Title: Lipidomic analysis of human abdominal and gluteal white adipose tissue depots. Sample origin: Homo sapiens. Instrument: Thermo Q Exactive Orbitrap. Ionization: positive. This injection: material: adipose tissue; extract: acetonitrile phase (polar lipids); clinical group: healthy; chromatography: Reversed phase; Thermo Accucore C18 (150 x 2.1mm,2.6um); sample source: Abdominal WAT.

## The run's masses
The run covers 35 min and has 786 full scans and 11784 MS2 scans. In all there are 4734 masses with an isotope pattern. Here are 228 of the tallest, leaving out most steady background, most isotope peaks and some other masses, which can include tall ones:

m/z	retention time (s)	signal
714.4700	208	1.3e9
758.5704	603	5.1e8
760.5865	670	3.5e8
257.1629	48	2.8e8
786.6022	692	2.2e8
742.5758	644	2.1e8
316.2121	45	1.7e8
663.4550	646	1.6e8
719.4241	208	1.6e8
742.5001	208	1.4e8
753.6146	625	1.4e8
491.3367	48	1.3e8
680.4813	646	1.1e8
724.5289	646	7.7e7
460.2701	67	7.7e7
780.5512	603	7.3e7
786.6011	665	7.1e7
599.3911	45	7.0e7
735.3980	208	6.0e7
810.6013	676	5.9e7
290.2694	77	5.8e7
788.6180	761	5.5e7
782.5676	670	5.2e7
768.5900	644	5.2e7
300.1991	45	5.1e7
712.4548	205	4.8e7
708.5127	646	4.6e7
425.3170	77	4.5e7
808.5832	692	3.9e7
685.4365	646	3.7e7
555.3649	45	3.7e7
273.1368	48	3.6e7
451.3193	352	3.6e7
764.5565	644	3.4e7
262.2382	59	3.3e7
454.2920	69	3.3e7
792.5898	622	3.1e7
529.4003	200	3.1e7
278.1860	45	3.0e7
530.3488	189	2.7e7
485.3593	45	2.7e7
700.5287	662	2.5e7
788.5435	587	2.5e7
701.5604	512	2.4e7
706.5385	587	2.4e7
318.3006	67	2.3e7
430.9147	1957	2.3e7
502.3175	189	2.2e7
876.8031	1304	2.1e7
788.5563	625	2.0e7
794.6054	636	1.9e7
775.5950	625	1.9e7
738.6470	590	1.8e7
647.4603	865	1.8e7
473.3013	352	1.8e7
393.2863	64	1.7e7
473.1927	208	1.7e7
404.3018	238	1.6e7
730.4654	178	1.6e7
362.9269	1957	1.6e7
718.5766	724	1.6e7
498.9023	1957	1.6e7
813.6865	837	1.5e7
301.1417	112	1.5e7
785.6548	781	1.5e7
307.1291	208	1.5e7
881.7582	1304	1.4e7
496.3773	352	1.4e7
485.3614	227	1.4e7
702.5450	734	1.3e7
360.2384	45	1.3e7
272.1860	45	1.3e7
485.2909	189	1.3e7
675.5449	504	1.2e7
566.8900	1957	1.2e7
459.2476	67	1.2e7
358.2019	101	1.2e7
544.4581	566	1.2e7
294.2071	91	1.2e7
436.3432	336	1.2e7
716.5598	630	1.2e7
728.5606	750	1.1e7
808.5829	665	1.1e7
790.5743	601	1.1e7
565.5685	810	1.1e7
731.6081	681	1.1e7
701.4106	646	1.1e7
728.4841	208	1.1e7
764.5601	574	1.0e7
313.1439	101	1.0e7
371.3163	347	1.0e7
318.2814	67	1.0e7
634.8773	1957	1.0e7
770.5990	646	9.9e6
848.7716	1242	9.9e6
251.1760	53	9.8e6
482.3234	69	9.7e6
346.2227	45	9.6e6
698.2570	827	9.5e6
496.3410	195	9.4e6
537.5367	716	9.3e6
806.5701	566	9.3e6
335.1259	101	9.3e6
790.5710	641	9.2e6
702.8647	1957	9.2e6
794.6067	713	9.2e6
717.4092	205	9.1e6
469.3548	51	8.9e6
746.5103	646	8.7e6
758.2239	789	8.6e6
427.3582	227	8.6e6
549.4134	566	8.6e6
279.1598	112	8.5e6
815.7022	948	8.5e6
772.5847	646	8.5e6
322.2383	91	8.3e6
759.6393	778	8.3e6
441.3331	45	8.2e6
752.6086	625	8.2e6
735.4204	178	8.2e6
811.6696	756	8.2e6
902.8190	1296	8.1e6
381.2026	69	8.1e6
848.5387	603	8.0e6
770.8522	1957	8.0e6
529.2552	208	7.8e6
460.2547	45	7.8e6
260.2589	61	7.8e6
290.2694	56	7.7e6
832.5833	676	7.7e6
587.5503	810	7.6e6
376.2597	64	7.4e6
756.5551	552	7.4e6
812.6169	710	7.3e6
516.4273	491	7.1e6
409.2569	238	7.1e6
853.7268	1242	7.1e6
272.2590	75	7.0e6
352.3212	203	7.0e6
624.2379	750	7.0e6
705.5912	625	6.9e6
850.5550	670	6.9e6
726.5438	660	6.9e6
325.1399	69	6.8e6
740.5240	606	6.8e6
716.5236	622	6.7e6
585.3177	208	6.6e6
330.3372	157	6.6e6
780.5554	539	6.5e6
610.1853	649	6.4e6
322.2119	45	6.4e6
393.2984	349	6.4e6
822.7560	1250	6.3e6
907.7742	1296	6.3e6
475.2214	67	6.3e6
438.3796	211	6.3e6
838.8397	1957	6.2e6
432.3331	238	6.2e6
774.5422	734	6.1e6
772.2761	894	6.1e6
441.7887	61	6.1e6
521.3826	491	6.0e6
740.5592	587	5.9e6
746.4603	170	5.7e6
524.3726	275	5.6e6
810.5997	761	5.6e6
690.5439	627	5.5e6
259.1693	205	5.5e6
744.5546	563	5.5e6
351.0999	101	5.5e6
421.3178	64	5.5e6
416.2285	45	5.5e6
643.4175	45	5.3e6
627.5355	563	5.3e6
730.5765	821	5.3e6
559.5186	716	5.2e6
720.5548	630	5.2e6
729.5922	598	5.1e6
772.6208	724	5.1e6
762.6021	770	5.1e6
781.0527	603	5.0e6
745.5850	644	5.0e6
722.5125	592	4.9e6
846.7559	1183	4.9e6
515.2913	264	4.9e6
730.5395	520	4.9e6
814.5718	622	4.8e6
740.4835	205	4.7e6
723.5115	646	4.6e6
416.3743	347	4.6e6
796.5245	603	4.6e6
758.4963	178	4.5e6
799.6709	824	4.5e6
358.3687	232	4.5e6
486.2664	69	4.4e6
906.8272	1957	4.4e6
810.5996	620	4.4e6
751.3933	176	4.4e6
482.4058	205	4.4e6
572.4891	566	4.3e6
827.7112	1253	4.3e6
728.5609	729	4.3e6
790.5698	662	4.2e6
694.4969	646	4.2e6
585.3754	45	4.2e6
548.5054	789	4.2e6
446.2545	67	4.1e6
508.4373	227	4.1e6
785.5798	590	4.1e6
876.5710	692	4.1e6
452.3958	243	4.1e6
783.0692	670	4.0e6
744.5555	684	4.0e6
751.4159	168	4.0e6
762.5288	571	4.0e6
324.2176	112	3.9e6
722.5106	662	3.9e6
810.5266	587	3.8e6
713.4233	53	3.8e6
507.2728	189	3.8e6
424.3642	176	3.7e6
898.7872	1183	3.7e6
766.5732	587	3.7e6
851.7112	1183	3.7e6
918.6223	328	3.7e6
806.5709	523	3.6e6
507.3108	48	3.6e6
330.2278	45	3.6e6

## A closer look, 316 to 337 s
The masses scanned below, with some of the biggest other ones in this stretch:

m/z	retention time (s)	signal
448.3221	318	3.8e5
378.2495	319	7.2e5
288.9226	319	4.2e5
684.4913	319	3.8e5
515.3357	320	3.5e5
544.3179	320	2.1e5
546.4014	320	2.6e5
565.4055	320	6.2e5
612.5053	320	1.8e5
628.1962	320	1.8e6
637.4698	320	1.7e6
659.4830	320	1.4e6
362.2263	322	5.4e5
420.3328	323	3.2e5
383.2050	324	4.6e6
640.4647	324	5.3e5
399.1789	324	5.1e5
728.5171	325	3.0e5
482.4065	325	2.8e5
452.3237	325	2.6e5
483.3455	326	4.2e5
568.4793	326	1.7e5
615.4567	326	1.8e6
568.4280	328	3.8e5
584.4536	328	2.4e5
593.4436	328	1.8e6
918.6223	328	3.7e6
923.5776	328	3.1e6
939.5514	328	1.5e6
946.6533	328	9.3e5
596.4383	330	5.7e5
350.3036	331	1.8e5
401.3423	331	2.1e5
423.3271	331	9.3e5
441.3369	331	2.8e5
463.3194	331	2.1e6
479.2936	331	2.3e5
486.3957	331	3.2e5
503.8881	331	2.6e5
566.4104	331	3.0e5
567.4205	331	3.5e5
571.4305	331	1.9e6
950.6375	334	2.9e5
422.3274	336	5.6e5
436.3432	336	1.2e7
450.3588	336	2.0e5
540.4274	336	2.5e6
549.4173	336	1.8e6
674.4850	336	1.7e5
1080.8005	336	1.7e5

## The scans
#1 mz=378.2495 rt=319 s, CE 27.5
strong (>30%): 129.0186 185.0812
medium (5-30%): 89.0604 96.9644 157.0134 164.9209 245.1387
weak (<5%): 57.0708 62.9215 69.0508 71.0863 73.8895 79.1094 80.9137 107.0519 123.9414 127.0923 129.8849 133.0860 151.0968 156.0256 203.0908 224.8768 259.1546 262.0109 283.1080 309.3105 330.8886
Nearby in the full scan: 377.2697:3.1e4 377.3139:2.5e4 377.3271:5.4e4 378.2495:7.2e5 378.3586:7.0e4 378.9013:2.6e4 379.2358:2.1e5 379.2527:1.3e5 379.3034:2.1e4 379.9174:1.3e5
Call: [M+NH4]+ of C18H32O7, probably Tributyl citrate, CCCCOC(=O)CC(O)(CC(=O)OCCCC)C(=O)OCCCC. Likely class: Carboxylic acids and derivatives.
Peak assignments:
  57.0708: C4H9+ (piece *CCCC)
  89.0604: C4H9O2+
  129.0186: C5H5O4+
  157.0134: C6H5O5+
  185.0812: C9H13O4+
  245.1387: C12H21O5+ (piece *C(O)(CC(=O)OCCCC)C(=O)OCCCC)
  259.1546: C13H23O5+ (loss of C5H13NO2)
Possible structures for C18H32O7 [M+NH4]+ (probability):
  0.72 Tributyl citrate, CCCCOC(=O)CC(O)(CC(=O)OCCCC)C(=O)OCCCC
  0.05 tris(2-methylpropyl) 2-hydroxypropane-1,2,3-tricarboxylate, CC(C)COC(=O)CC(O)(CC(=O)OCC(C)C)C(=O)OCC(C)C
  0.03 dibutyl 2-(1-butylperoxyethenyl)-2-hydroxybutanedioate, C=C(OOCCCC)C(O)(CC(=O)OCCCC)C(=O)OCCCC
  0.20 none of these

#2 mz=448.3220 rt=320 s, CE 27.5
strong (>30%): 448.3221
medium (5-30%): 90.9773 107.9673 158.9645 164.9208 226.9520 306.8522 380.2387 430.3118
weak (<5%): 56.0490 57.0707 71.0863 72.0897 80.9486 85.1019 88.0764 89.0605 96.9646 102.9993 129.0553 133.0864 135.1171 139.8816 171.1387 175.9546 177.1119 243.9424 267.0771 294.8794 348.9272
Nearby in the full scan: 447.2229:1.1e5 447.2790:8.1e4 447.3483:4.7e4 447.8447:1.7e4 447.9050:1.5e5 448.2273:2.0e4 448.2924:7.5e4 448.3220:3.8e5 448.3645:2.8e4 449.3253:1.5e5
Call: Neutral losses: H2O to 430.3118. By mass alone: 171.1387 C10H19O2+, 135.1171 C10H15+, 133.0864 C6H13O3+, 129.0553 C6H9O3+, 89.0605 C4H9O2+, 88.0764 C4H10NO+, 85.1019 C6H13+.

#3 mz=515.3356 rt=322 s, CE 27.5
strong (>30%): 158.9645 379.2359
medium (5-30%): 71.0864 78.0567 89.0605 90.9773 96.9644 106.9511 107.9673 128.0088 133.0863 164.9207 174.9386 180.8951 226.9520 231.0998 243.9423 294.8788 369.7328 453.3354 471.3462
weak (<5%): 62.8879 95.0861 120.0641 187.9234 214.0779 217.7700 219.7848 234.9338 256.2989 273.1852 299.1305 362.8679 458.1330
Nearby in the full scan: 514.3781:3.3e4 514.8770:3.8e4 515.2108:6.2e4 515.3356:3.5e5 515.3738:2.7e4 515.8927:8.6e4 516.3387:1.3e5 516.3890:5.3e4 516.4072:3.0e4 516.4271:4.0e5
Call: Neutral losses: CO2 to 471.3462. By mass alone: 133.0863 C6H13O3+, 89.0605 C4H9O2+.

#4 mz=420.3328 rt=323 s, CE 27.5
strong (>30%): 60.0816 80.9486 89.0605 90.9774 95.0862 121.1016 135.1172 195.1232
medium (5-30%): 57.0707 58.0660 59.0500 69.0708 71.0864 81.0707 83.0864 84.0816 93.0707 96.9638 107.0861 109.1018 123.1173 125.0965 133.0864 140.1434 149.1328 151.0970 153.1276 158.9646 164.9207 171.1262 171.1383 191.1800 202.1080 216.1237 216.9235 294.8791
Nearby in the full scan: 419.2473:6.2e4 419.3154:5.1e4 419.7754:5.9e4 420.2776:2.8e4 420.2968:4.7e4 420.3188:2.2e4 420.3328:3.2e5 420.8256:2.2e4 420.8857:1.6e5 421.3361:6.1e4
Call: Tentative composition C22H46NO6+.
Peak assignments:
  57.0707: C4H9+
  59.0500: C3H7O+
  69.0708: C5H9+
  71.0864: C5H11+
  81.0707: C6H9+
  83.0864: C6H11+
  93.0707: C7H9+
  95.0862: C7H11+
  107.0861: C8H11+
  109.1018: C8H13+
  121.1016: C9H13+
  123.1173: C9H15+
  125.0965: C8H13O+
  135.1172: C10H15+
  149.1328: C11H17+
  151.0970: C6H15O4+
  153.1276: C10H17O+
  171.1383: C10H19O2+
  191.1800: C14H23+
  195.1232: C8H19O5+
  202.1080: C9H16NO4+
  216.1237: C10H18NO4+

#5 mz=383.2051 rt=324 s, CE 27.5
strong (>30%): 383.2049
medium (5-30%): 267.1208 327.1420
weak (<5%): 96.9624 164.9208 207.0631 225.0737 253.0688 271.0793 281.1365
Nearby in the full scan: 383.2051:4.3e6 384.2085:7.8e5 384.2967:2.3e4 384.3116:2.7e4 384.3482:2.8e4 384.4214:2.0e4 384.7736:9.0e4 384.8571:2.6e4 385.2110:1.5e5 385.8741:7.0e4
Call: [M+Na]+ of C18H32O7, probably Tributyl citrate, CCCCOC(=O)CC(O)(CC(=O)OCCCC)C(=O)OCCCC. Likely class: Carboxylic acids and derivatives.
Peak assignments:
  207.0631: C9H12NaO4+ (loss of C9H20O3)
  253.0688: C10H14NaO6+ (loss of C8H18O)
  267.1208: C12H20NaO5+ (loss of C6H12O2)
  281.1365: C13H22NaO5+ (loss of C5H10O2)
  327.1420: C14H24NaO7+ (loss of C4H8)
  383.2049: C18H32NaO7+ (precursor)
Possible structures for C18H32O7 [M+Na]+ (probability):
  0.89 Tributyl citrate, CCCCOC(=O)CC(O)(CC(=O)OCCCC)C(=O)OCCCC
  0.06 tris(2-methylpropyl) 2-hydroxypropane-1,2,3-tricarboxylate, CC(C)COC(=O)CC(O)(CC(=O)OCC(C)C)C(=O)OCC(C)C
  0.05 none of these

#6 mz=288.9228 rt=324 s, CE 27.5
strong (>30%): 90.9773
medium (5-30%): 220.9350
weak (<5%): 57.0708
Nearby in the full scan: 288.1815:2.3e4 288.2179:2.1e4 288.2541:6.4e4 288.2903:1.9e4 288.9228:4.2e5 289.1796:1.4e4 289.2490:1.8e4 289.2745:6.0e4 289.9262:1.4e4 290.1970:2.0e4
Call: Likely inorganic or metal-containing ion. A better scan would help confirm this.

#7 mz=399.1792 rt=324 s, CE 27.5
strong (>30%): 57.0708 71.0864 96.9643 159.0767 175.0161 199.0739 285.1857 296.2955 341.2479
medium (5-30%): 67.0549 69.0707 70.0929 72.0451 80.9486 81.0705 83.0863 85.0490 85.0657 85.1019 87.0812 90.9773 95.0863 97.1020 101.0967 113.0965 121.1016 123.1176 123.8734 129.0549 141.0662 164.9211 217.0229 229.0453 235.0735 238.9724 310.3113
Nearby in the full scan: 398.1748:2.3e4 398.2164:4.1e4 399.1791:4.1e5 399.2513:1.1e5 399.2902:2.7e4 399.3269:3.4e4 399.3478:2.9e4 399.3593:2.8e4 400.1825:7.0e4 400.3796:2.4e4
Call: [M+K]+ of C18H32O7, probably Tributyl citrate, CCCCOC(=O)CC(O)(CC(=O)OCCCC)C(=O)OCCCC. Likely class: Carboxylic acids and derivatives. This ion alone may not settle the call.
Peak assignments:
  57.0708: C4H9+ (piece *CCCC)
  67.0549: C5H7+
  69.0707: C5H9+
  71.0864: C5H11+
  81.0705: C6H9+
  83.0863: C6H11+
  85.0657: C5H9O+
  85.1019: C6H13+
  87.0812: C5H11O+
  95.0863: C7H11+
  97.1020: C7H13+
  101.0967: C6H13O+
  113.0965: C7H13O+
  121.1016: C9H13+
  123.1176: C9H15+
  129.0549: C6H9O3+
  175.0161: C8H8KO2+
  199.0739: C8H16KO3+
  235.0735: C11H16KO3+ (loss of C7H16O4)

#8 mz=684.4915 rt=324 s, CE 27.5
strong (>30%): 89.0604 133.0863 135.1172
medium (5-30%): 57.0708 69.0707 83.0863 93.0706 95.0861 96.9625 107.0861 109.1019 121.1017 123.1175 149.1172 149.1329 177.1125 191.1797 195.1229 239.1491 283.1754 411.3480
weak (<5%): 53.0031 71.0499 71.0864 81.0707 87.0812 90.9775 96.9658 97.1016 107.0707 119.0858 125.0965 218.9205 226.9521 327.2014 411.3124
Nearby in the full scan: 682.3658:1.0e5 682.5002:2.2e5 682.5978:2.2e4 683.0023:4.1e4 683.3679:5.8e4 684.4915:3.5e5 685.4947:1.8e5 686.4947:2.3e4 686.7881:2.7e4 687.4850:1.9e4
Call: Tentative composition C34H70NO12+.
Peak assignments:
  57.0708: C4H9+
  69.0707: C5H9+
  71.0864: C5H11+
  81.0707: C6H9+
  83.0863: C6H11+
  89.0604: C4H9O2+
  93.0706: C7H9+
  95.0861: C7H11+
  107.0861: C8H11+
  109.1019: C8H13+
  121.1017: C9H13+
  123.1175: C9H15+
  133.0863: C6H13O3+
  135.1172: C10H15+
  149.1172: C7H17O3+
  149.1329: C11H17+
  177.1125: C8H17O4+
  191.1797: C14H23+
  195.1229: C8H19O5+
  239.1491: C10H23O6+
  283.1754: C12H27O7+
  327.2014: C14H31O8+
Possible structures for C34H66O12 [M+NH4]+ (probability):
  0.35 CC(C)CC(C)(C#CC(C)(CC(C)C)OCCOCCOCCOCCOCCO)OCCOCCOCCOCCOCCO
  0.65 none of these

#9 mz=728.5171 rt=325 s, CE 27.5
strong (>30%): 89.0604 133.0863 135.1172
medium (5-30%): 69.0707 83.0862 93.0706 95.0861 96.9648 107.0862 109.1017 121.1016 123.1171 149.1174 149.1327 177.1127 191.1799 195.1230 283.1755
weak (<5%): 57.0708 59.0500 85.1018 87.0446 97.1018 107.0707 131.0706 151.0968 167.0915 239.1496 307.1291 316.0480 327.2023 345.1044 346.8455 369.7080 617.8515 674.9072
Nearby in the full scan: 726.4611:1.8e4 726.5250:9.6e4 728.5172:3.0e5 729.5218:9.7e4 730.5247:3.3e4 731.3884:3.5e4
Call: Tentative composition C36H74NO13+. This spectrum alone may not be enough to confirm it.
Peak assignments:
  57.0708: C4H9+
  59.0500: C3H7O+
  69.0707: C5H9+
  83.0862: C6H11+
  87.0446: C4H7O2+
  89.0604: C4H9O2+
  93.0706: C7H9+
  95.0861: C7H11+
  107.0707: C4H11O3+
  107.0862: C8H11+
  109.1017: C8H13+
  121.1016: C9H13+
  123.1171: C9H15+
  133.0863: C6H13O3+
  135.1172: C10H15+
  149.1174: C7H17O3+
  149.1327: C11H17+
  177.1127: C8H17O4+
  191.1799: C14H23+
  195.1230: C8H19O5+
  239.1496: C10H23O6+
  283.1755: C12H27O7+
Possible structures for C36H70O13 [M+NH4]+ (probability):
  0.12 CCCCCCCCCC(=O)OCCOCCOCCOCCOCCOCCOCCOCCOCCOCCOC(=O)CCCCC
  0.08 CCCCC(CC)C(=O)OCCOCCOCCOCCOCCOCCOCCOCCOCCOCCOC(=O)C(CC)CCCC
  0.04 CCCCCCCC(=O)OCCOCCOCCOCCOCCOCCOCCOCCOCCOCCOC(=O)C(CC)CCCC
  0.76 none of these

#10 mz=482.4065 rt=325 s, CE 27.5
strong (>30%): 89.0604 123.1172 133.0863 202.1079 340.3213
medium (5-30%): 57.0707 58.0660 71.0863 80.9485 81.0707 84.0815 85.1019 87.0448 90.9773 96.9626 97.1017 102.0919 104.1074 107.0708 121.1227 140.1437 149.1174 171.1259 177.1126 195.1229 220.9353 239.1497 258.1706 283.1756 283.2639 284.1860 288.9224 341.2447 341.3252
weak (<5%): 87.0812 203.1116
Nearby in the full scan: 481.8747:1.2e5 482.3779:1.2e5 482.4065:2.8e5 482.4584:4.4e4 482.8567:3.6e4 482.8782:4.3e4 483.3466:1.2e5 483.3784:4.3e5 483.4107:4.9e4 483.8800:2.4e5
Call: The ion is C25H56NO7+. Likely class: Organooxygen compounds. A better scan would help confirm this.
Peak assignments:
  57.0707: C4H9+
  71.0863: C5H11+
  81.0707: C6H9+
  85.1019: C6H13+
  87.0448: C4H7O2+
  87.0812: C5H11O+
  97.1017: C7H13+
  107.0708: C4H11O3+
  123.1172: C9H15+
  149.1174: C7H17O3+
  195.1229: C8H19O5+
  202.1079: C9H16NO4+
  239.1497: C10H23O6+
  258.1706: C13H24NO4+
  283.1756: C12H27O7+ (loss of C13H29N)

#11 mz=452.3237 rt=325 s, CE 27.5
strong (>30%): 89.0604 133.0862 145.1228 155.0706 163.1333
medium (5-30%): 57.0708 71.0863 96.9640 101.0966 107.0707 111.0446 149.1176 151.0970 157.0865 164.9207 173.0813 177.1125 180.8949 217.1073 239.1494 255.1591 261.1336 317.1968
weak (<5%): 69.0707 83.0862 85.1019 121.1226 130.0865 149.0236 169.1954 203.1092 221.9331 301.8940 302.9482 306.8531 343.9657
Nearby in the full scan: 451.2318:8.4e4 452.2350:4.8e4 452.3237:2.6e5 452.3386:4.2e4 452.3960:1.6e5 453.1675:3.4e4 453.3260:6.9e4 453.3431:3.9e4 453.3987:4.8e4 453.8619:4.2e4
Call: [M+NH4]+ of C22H42O8, probably Bis[2-(2-butoxyethoxy)ethyl] hexandioate, CCCCOCCOCCOC(=O)CCCCC(=O)OCCOCCOCCCC.
Peak assignments:
  57.0708: C4H9+ (piece *CCCC)
  69.0707: C5H9+
  71.0863: C5H11+
  83.0862: C6H11+
  85.1019: C6H13+
  89.0604: C4H9O2+
  101.0966: C6H13O+ (piece *CCOCCCC)
  107.0707: C4H11O3+
  111.0446: C6H7O2+
  133.0862: C6H13O3+
  145.1228: C8H17O2+ (piece *CCOCCOCCCC)
  149.0236: C8H5O3+
  149.1176: C7H17O3+
  151.0970: C6H15O4+
  155.0706: C8H11O3+
  157.0865: C8H13O3+
  163.1333: C8H19O3+ (piece *OCCOCCOCCCC)
  173.0813: C8H13O4+
  177.1125: C8H17O4+
  217.1073: C10H17O5+
  239.1494: C10H23O6+
Possible structures for C22H42O8 [M+NH4]+ (probability):
  0.72 Bis[2-(2-butoxyethoxy)ethyl] hexandioate, CCCCOCCOCCOC(=O)CCCCC(=O)OCCOCCOCCCC
  0.28 none of these

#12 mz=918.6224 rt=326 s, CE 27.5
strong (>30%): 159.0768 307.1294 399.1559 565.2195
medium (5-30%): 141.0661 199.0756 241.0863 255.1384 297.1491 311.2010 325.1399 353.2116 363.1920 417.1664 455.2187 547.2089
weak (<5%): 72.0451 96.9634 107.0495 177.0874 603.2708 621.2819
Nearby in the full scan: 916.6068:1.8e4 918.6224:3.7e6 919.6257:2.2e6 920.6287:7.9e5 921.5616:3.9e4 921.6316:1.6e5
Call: By mass alone: 159.0768 C6H11N2O3+, 141.0661 C6H9N2O2+.

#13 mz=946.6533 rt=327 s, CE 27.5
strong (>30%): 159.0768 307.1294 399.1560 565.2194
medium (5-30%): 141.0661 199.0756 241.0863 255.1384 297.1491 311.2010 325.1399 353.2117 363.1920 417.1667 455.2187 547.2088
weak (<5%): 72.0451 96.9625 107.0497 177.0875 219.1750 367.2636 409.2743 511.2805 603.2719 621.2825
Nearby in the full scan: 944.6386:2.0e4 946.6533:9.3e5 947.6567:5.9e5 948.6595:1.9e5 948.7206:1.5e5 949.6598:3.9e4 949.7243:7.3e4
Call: By mass alone: 159.0768 C6H11N2O3+, 141.0661 C6H9N2O2+.

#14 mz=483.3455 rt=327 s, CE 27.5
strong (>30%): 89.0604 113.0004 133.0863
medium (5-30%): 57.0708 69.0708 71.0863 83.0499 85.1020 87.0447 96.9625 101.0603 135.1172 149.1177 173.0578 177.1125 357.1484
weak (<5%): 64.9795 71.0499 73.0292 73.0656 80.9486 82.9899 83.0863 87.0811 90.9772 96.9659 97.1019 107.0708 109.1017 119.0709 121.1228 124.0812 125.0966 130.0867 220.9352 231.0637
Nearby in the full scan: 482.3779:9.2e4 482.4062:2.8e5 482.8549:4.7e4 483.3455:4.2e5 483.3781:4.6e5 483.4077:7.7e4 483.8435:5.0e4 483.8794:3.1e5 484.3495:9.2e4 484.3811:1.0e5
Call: Tentative composition C29H48NaO4+. This spectrum alone may not be enough to confirm it. The spectrum may be mixed.
Peak assignments:
  57.0708: C4H9+
  69.0708: C5H9+
  71.0499: C4H7O+
  71.0863: C5H11+
  83.0499: C5H7O+
  85.1020: C6H13+
  87.0447: C4H7O2+
  87.0811: C5H11O+
  97.1019: C7H13+
  101.0603: C5H9O2+
  107.0708: C4H11O3+
  135.1172: C10H15+
  149.1177: C7H17O3+
  173.0578: C9H10NaO2+

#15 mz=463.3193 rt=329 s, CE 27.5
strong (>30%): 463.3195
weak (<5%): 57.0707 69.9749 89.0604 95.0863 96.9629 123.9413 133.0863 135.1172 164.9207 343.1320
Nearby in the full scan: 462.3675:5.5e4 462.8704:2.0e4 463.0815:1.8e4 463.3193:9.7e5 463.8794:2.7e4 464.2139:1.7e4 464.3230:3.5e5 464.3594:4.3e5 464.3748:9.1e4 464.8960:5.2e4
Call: By mass alone: 135.1172 C10H15+, 133.0863 C6H13O3+, 95.0863 C7H11+, 89.0604 C4H9O2+.

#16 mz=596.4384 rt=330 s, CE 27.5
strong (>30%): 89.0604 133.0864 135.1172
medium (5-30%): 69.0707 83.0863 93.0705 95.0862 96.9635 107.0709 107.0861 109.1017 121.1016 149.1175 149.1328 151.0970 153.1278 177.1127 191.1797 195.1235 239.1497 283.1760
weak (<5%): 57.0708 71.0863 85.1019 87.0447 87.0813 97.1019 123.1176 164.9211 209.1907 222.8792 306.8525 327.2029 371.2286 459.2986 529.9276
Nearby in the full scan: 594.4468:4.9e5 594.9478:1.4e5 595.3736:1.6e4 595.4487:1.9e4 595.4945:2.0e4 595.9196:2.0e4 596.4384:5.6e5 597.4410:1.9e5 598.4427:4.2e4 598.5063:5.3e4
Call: Tentative composition C30H62NO10+.
Peak assignments:
  57.0708: C4H9+
  69.0707: C5H9+
  83.0863: C6H11+
  89.0604: C4H9O2+
  93.0705: C7H9+
  95.0862: C7H11+
  107.0709: C4H11O3+
  107.0861: C8H11+
  109.1017: C8H13+
  121.1016: C9H13+
  123.1176: C9H15+
  133.0864: C6H13O3+
  135.1172: C10H15+
  149.1175: C7H17O3+
  149.1328: C11H17+
  151.0970: C6H15O4+
  153.1278: C10H17O+
  177.1127: C8H17O4+
  191.1797: C14H23+
  195.1235: C8H19O5+
  239.1497: C10H23O6+
  283.1760: C12H27O7+

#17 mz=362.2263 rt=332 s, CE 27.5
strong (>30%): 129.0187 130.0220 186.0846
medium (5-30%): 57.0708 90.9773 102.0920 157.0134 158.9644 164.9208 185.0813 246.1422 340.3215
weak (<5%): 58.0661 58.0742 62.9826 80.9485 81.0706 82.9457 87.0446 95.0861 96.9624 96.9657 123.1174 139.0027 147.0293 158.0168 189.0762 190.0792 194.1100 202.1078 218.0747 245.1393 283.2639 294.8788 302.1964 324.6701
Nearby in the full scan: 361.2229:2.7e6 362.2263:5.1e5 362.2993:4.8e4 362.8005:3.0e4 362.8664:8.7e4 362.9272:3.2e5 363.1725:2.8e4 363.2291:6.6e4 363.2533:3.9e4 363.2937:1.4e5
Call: [M+H]+ of C18H32O7, probably Tributyl citrate, CCCCOC(=O)CC(O)(CC(=O)OCCCC)C(=O)OCCCC. Likely class: Carboxylic acids and derivatives. What was isolated is the M+1 isotope of that ion.

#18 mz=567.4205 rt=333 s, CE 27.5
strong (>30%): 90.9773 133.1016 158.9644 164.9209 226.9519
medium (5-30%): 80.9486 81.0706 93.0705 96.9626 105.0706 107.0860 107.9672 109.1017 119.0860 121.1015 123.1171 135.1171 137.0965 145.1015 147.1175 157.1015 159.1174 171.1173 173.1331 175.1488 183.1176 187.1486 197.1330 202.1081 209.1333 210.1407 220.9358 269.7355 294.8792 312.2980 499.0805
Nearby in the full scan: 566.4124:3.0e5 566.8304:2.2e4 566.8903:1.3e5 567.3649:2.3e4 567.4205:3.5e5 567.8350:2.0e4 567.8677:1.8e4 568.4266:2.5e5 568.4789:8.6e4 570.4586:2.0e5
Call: Tentative composition C40H55O2+. This spectrum alone may not be enough to confirm it. Some main peaks are unassigned, so the spectrum may be mixed.

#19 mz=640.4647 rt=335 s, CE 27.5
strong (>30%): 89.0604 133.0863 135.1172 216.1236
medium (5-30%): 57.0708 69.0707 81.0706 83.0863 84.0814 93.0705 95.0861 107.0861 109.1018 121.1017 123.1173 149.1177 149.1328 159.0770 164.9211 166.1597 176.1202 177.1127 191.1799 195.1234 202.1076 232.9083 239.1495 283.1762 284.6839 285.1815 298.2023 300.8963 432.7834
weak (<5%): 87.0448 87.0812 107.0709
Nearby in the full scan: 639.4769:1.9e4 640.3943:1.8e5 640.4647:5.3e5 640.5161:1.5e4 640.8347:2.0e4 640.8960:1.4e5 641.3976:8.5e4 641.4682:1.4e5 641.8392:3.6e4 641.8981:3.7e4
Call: Tentative composition C32H66NO11+. This spectrum alone may not be enough to confirm it.
Peak assignments:
  57.0708: C4H9+
  69.0707: C5H9+
  81.0706: C6H9+
  83.0863: C6H11+
  87.0448: C4H7O2+
  87.0812: C5H11O+
  89.0604: C4H9O2+
  93.0705: C7H9+
  95.0861: C7H11+
  107.0709: C4H11O3+
  107.0861: C8H11+
  109.1018: C8H13+
  121.1017: C9H13+
  123.1173: C9H15+
  133.0863: C6H13O3+
  135.1172: C10H15+
  149.1177: C7H17O3+
  149.1328: C11H17+
  166.1597: C11H20N+
  177.1127: C8H17O4+
  191.1799: C14H23+
  195.1234: C8H19O5+
  202.1076: C9H16NO4+
  216.1236: C10H18NO4+
  239.1495: C10H23O6+
  283.1762: C12H27O7+
  298.2023: C16H28NO4+

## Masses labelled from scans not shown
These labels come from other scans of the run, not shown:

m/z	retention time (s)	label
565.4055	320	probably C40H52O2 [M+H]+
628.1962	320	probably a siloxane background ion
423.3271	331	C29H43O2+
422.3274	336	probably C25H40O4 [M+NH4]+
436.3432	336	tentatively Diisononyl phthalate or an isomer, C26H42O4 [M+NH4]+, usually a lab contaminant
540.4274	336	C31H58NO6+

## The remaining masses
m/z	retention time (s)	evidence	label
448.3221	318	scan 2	unlabelled
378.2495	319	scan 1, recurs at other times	likely Tributyl citrate, C18H32O7 [M+NH4]+, usually a lab contaminant (perhaps background, or a peak's tail)
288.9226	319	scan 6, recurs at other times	probably an inorganic or metal-containing ion (perhaps background, or a peak's tail)
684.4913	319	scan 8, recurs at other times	tentatively C34H70NO12+ (perhaps background, or a peak's tail)
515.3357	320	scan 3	unlabelled
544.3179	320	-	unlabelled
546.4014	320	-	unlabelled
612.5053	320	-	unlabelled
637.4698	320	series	likely a PEG-type polymer or detergent, in a series 44.026 Da apart in neutral mass
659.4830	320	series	likely a PEG-type polymer or detergent, in a series 44.026 Da apart in neutral mass
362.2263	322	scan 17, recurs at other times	perhaps an isotope peak of C18H33O7+ (perhaps background, or a peak's tail)
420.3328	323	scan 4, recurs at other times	tentatively C22H46NO6+ (perhaps background, or a peak's tail)
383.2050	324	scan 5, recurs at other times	likely Tributyl citrate, C18H32O7 [M+Na]+, usually a lab contaminant (perhaps background, or a peak's tail)
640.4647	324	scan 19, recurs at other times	tentatively C32H66NO11+ (perhaps background, or a peak's tail)
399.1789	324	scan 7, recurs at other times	likely Tributyl citrate, C18H32O7 [M+K]+, usually a lab contaminant (perhaps background, or a peak's tail)
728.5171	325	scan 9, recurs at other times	tentatively C36H74NO13+ (perhaps background, or a peak's tail)
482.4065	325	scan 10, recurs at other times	probably C25H56NO7+ (perhaps background, or a peak's tail)
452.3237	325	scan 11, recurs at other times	likely Bis[2-(2-butoxyethoxy)ethyl] hexandioate, C22H42O8 [M+NH4]+, usually a lab contaminant (perhaps background, or a peak's tail)
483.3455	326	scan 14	tentatively C29H48NaO4+ (the spectrum may be mixed)
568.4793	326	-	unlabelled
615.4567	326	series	likely a PEG-type polymer or detergent, in a series 44.026 Da apart in neutral mass
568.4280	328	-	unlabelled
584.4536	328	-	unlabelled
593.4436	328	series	likely a PEG-type polymer or detergent, in a series 44.026 Da apart in neutral mass
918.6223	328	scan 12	unlabelled
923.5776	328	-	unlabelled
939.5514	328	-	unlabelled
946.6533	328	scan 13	unlabelled
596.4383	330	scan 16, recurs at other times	tentatively C30H62NO10+ (perhaps background, or a peak's tail)
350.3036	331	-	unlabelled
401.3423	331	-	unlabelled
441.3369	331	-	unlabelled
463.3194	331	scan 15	unlabelled
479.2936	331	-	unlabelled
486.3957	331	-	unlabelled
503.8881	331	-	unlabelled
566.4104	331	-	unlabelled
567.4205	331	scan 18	tentatively C40H55O2+ (the spectrum may be mixed)
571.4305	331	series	likely a PEG-type polymer or detergent, in a series 44.026 Da apart in neutral mass
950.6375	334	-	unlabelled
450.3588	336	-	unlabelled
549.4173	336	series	likely a PEG-type polymer or detergent, in a series 44.026 Da apart in neutral mass
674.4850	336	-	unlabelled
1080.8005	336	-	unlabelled